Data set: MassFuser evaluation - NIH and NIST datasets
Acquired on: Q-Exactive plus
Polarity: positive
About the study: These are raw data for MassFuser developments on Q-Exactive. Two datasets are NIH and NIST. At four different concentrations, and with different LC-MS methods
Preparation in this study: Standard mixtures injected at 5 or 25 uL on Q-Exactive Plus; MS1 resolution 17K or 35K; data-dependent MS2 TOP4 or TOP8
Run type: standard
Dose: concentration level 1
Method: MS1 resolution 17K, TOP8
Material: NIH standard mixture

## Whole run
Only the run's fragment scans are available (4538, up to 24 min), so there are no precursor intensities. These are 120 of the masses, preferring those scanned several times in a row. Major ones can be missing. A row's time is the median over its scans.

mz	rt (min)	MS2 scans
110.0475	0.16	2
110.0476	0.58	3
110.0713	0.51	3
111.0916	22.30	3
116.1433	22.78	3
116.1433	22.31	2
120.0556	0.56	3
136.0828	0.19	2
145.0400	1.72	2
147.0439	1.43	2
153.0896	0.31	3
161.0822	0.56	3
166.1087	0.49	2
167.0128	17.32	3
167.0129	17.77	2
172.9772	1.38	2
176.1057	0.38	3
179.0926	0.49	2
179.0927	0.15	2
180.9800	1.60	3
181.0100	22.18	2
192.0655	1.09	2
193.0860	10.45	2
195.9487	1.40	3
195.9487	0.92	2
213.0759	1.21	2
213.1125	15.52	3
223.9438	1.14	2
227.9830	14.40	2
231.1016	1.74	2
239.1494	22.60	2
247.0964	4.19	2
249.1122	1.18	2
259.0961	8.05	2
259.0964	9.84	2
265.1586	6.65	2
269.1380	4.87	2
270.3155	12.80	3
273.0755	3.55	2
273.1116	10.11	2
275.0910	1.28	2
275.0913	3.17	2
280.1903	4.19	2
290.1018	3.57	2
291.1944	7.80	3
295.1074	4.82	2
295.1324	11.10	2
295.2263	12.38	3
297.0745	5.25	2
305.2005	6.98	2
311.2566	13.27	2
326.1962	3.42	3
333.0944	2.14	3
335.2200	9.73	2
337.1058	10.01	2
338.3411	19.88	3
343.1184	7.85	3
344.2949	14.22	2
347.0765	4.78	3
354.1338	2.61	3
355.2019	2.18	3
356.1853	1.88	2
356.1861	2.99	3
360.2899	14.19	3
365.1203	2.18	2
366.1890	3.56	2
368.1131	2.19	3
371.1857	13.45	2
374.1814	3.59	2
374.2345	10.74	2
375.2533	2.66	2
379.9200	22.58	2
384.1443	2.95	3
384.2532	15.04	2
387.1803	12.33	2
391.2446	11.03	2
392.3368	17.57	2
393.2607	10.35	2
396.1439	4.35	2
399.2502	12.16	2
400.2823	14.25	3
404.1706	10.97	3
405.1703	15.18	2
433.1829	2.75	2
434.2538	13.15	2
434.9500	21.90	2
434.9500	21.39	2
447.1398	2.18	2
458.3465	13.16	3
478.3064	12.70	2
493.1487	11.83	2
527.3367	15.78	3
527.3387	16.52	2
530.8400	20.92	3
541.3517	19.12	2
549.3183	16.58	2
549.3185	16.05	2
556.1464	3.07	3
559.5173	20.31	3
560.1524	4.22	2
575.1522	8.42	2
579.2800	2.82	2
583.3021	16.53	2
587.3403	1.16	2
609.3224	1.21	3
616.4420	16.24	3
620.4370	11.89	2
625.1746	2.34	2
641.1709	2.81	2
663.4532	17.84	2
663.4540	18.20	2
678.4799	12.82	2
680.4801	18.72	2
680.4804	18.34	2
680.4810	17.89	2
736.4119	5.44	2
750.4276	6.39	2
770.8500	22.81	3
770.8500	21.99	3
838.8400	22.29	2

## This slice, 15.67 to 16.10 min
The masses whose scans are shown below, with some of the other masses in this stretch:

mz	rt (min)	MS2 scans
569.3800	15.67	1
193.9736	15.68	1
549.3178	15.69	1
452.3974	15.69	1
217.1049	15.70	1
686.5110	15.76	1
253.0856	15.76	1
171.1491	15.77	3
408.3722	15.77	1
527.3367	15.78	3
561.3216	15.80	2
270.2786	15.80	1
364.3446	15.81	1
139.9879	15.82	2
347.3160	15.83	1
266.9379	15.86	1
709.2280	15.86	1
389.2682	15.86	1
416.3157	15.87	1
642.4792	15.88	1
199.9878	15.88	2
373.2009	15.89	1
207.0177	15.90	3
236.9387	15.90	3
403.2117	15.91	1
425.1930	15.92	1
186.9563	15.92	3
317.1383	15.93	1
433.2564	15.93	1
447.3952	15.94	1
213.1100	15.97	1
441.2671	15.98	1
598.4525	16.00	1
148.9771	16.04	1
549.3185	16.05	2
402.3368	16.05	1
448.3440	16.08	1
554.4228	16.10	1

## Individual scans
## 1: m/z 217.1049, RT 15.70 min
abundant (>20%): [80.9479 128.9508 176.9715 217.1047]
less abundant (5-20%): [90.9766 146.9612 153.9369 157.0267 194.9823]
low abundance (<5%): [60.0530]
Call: Likely inorganic or metal-containing ion. (p = 0.80)

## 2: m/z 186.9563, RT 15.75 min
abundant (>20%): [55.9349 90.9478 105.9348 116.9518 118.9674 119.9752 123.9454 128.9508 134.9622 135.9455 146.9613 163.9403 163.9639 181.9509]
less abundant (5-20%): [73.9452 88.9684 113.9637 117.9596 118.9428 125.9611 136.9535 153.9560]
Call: Likely inorganic or metal-containing ion. (p = 0.80)

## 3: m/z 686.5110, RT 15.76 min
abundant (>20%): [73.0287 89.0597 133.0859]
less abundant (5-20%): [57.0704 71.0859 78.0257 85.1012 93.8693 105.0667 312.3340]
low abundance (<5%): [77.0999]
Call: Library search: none. No confident formula. Small ions: 133.0859 C6H13O3+, 89.0597 C4H9O2+, 85.1012 C6H13+, 73.0287 C3H5O2+, 71.0859 C5H11+, 57.0704 C4H9+. Commonly read as 133.0859 (polyethylene glycol unit), 89.0597 (polyethylene glycol unit), though other structures fit.

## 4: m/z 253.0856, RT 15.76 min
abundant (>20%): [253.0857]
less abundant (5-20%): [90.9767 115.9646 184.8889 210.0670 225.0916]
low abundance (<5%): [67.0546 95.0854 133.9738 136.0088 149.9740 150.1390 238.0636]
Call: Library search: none. No confident formula. Mass differences fit CO to 225.0916. Small ions: 95.0854 C7H11+, 67.0546 C5H7+.

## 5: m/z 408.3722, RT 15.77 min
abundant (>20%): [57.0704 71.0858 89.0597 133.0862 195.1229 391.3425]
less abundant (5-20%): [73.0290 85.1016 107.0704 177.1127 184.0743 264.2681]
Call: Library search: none. No confident formula. Small ions: 133.0862 C6H13O3+, 107.0704 C4H11O3+, 89.0597 C4H9O2+, 85.1016 C6H13+, 73.0290 C3H5O2+, 71.0858 C5H11+, 57.0704 C4H9+. Commonly read as 133.0862 (polyethylene glycol unit), 89.0597 (polyethylene glycol unit), though other structures fit.

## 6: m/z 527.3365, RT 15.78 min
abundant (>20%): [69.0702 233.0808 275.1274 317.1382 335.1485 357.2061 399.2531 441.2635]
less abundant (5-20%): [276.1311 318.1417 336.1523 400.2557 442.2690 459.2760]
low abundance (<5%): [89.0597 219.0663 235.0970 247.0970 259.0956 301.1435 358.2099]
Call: Tentatively C=C(C)C(CC=C(C)C)CC1(CC=C(C)C)C(=O)C2=C(OC(C)C(C)C2=O)C(C(CCC)CC(=O)O)=C1O or a related isomer (C32H46O6, [M+H]+). (p = 0.51).
Fragment ions:
459.2760: C27H39O6+ (C5H8 lost)
441.2635: C27H37O5+ (C5H10O lost)
399.2531: C25H35O4+
357.2061: C22H29O4+
335.1485: C18H23O6+
317.1382: C18H21O5+
275.1274: C16H19O4+
233.0808: C13H13O4+
69.0702: C5H9+
Structure candidates for C32H46O6 [M+H]+, most likely first:
C=C(C)C(CC=C(C)C)CC1(CC=C(C)C)C(=O)C2=C(OC(C)C(C)C2=O)C(C(CCC)CC(=O)O)=C1O: 0.37
C=C(C)C1CC(CC2(CC=C(C)C)C(=O)C3=C(OC(C)C(C)C3=O)C(C(CCC)CC(=O)O)=C2O)C1(C)C: 0.14
C=C(C)CCC(CC1(CC=C(C)C)C(=O)C(C(CCC)CC(=O)O)=C(O)C2=C1OC(C)C(C)C2=O)C(=C)C: 0.06
C=C(C)C1CC(CC2(CC=C(C)C)C(=O)C(C(CCC)CC(=O)O)=C(O)C3=C2OC(C)C(C)C3=O)C1(C)C: 0.04
not listed: 0.39

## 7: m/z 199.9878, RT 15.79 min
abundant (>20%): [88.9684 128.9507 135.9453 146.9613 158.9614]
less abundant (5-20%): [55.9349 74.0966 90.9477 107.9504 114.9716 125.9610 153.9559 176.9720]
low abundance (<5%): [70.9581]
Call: Likely inorganic or metal-containing ion. (p = 0.80)

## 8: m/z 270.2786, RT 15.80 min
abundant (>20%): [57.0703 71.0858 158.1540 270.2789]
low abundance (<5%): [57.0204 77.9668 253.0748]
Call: Ion C17H36NO+, likely [M+H]+ of C17H35NO; structure open. (p = 0.97).
Fragment ions:
270.2789: C17H36NO+ precursor
158.1540: C9H20NO+
71.0858: C5H11+
57.0703: C4H9+
Structure candidates for C17H35NO [M+H]+, most likely first:
N,N-bis(2-ethylhexyl)formamide, CCCCC(CC)CN(C=O)CC(CC)CCCC: 0.28
N,N-dioctylformamide, CCCCCCCCN(C=O)CCCCCCCC: 0.06
N-octylnonanamide, CCCCCCCCNC(=O)CCCCCCCC: 0.04
not listed: 0.62

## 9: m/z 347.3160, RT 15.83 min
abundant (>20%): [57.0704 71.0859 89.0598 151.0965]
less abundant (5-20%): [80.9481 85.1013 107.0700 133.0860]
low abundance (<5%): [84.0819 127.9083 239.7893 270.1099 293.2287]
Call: [M+H]+ of C20H42O4; probably 2-[2-(2-tetradecoxyethoxy)ethoxy]ethanol, CCCCCCCCCCCCCCOCCOCCOCCO or a near isomer. (p = 0.71). Class: Organooxygen compounds.
Fragment ions:
151.0965: C6H15O4+
107.0700: C4H11O3+
85.1013: C6H13+
71.0859: C5H11+
57.0704: C4H9+

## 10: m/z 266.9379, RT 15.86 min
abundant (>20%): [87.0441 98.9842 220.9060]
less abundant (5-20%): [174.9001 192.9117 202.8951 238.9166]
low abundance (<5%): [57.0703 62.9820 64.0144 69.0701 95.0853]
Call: Likely inorganic or metal-containing ion. (p = 0.80)

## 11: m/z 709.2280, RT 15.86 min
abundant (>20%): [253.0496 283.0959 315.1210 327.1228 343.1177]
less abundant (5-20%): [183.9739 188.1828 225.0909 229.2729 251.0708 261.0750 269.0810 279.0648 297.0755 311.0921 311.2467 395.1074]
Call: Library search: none. Candidate ion formulas, none certain: C24H47NaO20P+ 0.17.

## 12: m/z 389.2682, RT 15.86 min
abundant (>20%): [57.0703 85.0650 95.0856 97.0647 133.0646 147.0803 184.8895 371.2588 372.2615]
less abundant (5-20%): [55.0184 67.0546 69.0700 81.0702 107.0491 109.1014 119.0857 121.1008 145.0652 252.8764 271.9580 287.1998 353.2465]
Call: Ion formula C24H37O4+; adduct and structure open. (p = 0.96).
Fragment ions:
371.2588: C24H35O3+ (H2O lost)
353.2465: C24H33O2+ (2 H2O lost)
287.1998: C19H27O2+
147.0803: C10H11O+
145.0652: C10H9O+
133.0646: C9H9O+
121.1008: C9H13+
119.0857: C9H11+
109.1014: C8H13+
107.0491: C7H7O+
97.0647: C6H9O+
95.0856: C7H11+
85.0650: C5H9O+
81.0702: C6H9+
69.0700: C5H9+
67.0546: C5H7+
57.0703: C4H9+
55.0184: C3H3O+

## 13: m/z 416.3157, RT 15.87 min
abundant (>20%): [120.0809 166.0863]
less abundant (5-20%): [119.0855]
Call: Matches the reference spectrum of FA 17:1 amide of phenylalanine: C26H41NO3, ion [M+H]+. Class: N-acyl amide.
Fragment ions:
166.0863: C9H12NO2+
120.0809: C8H10N+
119.0855: C9H11+

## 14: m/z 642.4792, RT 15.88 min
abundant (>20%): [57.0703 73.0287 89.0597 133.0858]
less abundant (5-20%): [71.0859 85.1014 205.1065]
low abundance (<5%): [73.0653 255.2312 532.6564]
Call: Ion C32H68NO11+, likely [M+NH4]+ of C32H64O11; structure open. (p = 0.96).
Fragment ions:
255.2312: C16H31O2+
205.1065: C9H17O5+
133.0858: C6H13O3+
89.0597: C4H9O2+
85.1014: C6H13+
73.0287: C3H5O2+
71.0859: C5H11+
57.0703: C4H9+
Structure candidates for C32H64O11 [M+NH4]+, most likely first:
CCCCCCCCCCCCCOCCOCCOCCOCCOCCOCCOCCOCCOCCOC=O (in silico): 0.15
CCCCCCCCCCCCCOCCOCCOCCOCCOCCOCCOCCOCCOCCC(=O)O: 0.05
not listed: 0.80

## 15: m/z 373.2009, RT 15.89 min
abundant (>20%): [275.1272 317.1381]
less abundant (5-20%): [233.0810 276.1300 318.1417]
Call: Ion C22H29O5+, likely [M+H]+ of C22H28O5; structure open. (p = 1.00). Class: Coumarins and derivatives.
Fragment ions:
317.1381: C18H21O5+ (C4H8 lost)
275.1272: C16H19O4+ (C6H10O lost)
233.0810: C13H13O4+
Structure candidates for C22H28O5 [M+H]+, most likely first:
Mammea B/BA, CCCc1cc(=O)oc2c(C(=O)CC(C)C)c(O)c(CC=C(C)C)c(O)c12: 0.20
Dihydrocostatolide, CCCc1cc(=O)oc2c3c(c4c(c12)OC(C)(C)CC4)OC(C)C(C)C3O: 0.09
Isomammein, CCCc1cc(=O)oc2c(CC=C(C)C)c(O)c(C(=O)CC(C)C)c(O)c12: 0.08
CCCC1CC(=O)Oc2c(CC=C(C)C)c(O)c3c(c21)OC(C)C(C)C3=O: 0.04
not listed: 0.59

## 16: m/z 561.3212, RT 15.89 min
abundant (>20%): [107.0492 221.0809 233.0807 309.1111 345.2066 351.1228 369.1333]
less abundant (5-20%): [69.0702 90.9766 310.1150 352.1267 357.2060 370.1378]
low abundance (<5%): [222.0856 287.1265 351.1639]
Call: Ion C35H45O6+, likely [M+H]+ of C35H44O6; structure open. (p = 0.99). Class: Phenylpropanoic acids.
Fragment ions:
369.1333: C21H21O6+
357.2060: C22H29O4+
351.1228: C21H19O5+
345.2066: C21H29O4+
309.1111: C19H17O4+
233.0807: C13H13O4+
221.0809: C12H13O4+
107.0492: C7H7O+
69.0702: C5H9+
Structure candidates for C35H44O6 [M+H]+, most likely first:
Brasiliensophyllic acid b, C=C(C)C1CC(CC2(CC=C(C)C)C(=O)C3=C(OC(C)C(C)C3=O)C(C(CC(=O)O)c3ccccc3)=C2O)C1(C)C: 0.29
C=C(C)C(CC=C(C)C)CC1(CC=C(C)C)C(=O)C(C(CC(=O)O)c2ccccc2)=C(O)C2=C1OC(C)C(C)C2=O: 0.22
not listed: 0.49

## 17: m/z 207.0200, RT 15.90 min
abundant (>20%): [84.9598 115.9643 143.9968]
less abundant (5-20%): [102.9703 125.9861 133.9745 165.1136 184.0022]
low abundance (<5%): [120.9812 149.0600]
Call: Likely inorganic or metal-containing ion. (p = 0.80)

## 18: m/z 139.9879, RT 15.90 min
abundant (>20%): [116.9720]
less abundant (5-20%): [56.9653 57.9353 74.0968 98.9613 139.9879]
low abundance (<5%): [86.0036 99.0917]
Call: Likely nickel adduct ion: NiC4H6N2+. (p = 0.60)

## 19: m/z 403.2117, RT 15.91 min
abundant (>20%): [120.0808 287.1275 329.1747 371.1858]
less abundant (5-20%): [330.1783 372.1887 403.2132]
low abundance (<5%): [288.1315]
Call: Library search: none. No confident formula. Mass differences fit CH4O to 371.1858. Small ions: 120.0808 C8H10N+. Commonly read as 120.0808 (phenylalanine immonium), though other structures fit.

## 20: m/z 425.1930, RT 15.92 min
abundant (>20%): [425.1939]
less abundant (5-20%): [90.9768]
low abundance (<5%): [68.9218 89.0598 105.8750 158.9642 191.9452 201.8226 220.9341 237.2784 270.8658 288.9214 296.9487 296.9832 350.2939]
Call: Ion formula C23H30NaO6+; adduct and structure open. Another ion of the same compound would help confirm this.

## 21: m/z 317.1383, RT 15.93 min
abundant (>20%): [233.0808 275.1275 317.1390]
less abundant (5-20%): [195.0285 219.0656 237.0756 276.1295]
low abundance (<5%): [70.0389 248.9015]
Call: Ion formula C18H21O5+; adduct and structure open. (p = 0.99).
Fragment ions:
317.1390: C18H21O5+ precursor
275.1275: C16H19O4+ (C2H2O lost)
237.0756: C12H13O5+ (C6H8 lost)
233.0808: C13H13O4+ (C5H8O lost)
219.0656: C12H11O4+ (C6H10O lost)
195.0285: C9H7O5+

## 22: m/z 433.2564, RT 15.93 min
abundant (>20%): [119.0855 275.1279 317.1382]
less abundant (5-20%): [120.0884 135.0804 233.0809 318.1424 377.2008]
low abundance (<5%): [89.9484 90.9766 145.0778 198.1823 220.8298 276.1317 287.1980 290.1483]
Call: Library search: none. No confident formula. Small ions: 135.0804 C9H11O+, 119.0855 C9H11+.

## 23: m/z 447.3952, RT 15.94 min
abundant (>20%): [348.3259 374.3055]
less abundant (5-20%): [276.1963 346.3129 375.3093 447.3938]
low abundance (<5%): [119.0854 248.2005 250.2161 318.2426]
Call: Ion formula probably C28H51N2O2+. (p = 0.70).
Fragment ions:
447.3938: C28H51N2O2+ precursor
374.3055: C24H40NO2+ (C4H11N lost)
348.3259: C23H42NO+ (C5H9NO lost)
276.1963: C17H26NO2+

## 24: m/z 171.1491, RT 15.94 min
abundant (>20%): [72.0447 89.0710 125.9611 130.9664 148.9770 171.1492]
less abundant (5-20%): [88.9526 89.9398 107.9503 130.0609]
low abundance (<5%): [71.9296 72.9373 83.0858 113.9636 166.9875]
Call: Ion formula probably C9H19N2O+. Some main peaks are unassigned, so the spectrum may be mixed.

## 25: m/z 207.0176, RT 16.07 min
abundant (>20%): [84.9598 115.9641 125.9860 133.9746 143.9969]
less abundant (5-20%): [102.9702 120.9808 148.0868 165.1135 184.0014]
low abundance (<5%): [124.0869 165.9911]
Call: Likely inorganic or metal-containing ion. (p = 0.80)

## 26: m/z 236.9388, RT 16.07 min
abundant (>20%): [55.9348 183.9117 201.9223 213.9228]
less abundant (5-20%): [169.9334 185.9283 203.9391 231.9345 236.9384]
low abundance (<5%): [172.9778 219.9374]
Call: Likely inorganic or metal-containing ion. (p = 0.80)

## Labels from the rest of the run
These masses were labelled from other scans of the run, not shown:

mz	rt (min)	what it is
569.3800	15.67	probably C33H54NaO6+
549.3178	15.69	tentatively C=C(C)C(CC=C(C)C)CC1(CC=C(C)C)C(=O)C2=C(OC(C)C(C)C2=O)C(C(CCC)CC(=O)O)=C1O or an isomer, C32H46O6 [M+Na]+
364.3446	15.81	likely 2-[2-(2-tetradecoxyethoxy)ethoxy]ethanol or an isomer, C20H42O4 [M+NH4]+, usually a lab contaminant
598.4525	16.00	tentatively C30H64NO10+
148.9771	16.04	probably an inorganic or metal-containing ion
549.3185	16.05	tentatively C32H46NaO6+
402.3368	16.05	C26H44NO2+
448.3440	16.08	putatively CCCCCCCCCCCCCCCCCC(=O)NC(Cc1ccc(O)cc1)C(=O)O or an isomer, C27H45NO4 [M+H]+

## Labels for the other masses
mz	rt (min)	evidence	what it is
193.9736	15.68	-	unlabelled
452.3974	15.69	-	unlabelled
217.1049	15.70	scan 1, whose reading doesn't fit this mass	unlabelled
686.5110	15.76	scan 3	unlabelled
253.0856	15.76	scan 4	unlabelled
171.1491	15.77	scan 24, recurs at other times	tentatively C9H19N2O+ (the spectrum may be mixed) (perhaps background, or a peak's tail)
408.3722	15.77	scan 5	unlabelled
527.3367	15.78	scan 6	tentatively C=C(C)C(CC=C(C)C)CC1(CC=C(C)C)C(=O)C2=C(OC(C)C(C)C2=O)C(C(CCC)CC(=O)O)=C1O or an isomer, C32H46O6 [M+H]+
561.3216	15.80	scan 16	probably C35H44O6 [M+H]+
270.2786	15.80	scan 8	probably C17H35NO [M+H]+
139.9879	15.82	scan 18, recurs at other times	probably a nickel adduct ion (perhaps background, or a peak's tail)
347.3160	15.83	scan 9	likely 2-[2-(2-tetradecoxyethoxy)ethoxy]ethanol or an isomer, C20H42O4 [M+H]+, usually a lab contaminant
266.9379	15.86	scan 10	probably an inorganic or metal-containing ion
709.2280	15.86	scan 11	unlabelled
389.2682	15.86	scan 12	C24H37O4+
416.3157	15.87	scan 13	putatively FA 17:1 amide of phenylalanine, C26H41NO3 [M+H]+
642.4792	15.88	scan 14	probably C32H64O11 [M+NH4]+
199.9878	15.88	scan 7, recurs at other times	probably an inorganic or metal-containing ion (perhaps background, or a peak's tail)
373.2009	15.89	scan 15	probably C22H28O5 [M+H]+
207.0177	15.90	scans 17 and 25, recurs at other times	probably an inorganic or metal-containing ion (perhaps background, or a peak's tail)
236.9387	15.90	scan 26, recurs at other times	probably an inorganic or metal-containing ion (perhaps background, or a peak's tail)
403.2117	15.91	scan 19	unlabelled
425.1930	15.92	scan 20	probably C23H30NaO6+
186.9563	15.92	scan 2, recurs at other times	probably an inorganic or metal-containing ion (perhaps background, or a peak's tail)
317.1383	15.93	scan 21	C18H21O5+
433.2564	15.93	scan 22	unlabelled
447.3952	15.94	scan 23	tentatively C28H51N2O2+
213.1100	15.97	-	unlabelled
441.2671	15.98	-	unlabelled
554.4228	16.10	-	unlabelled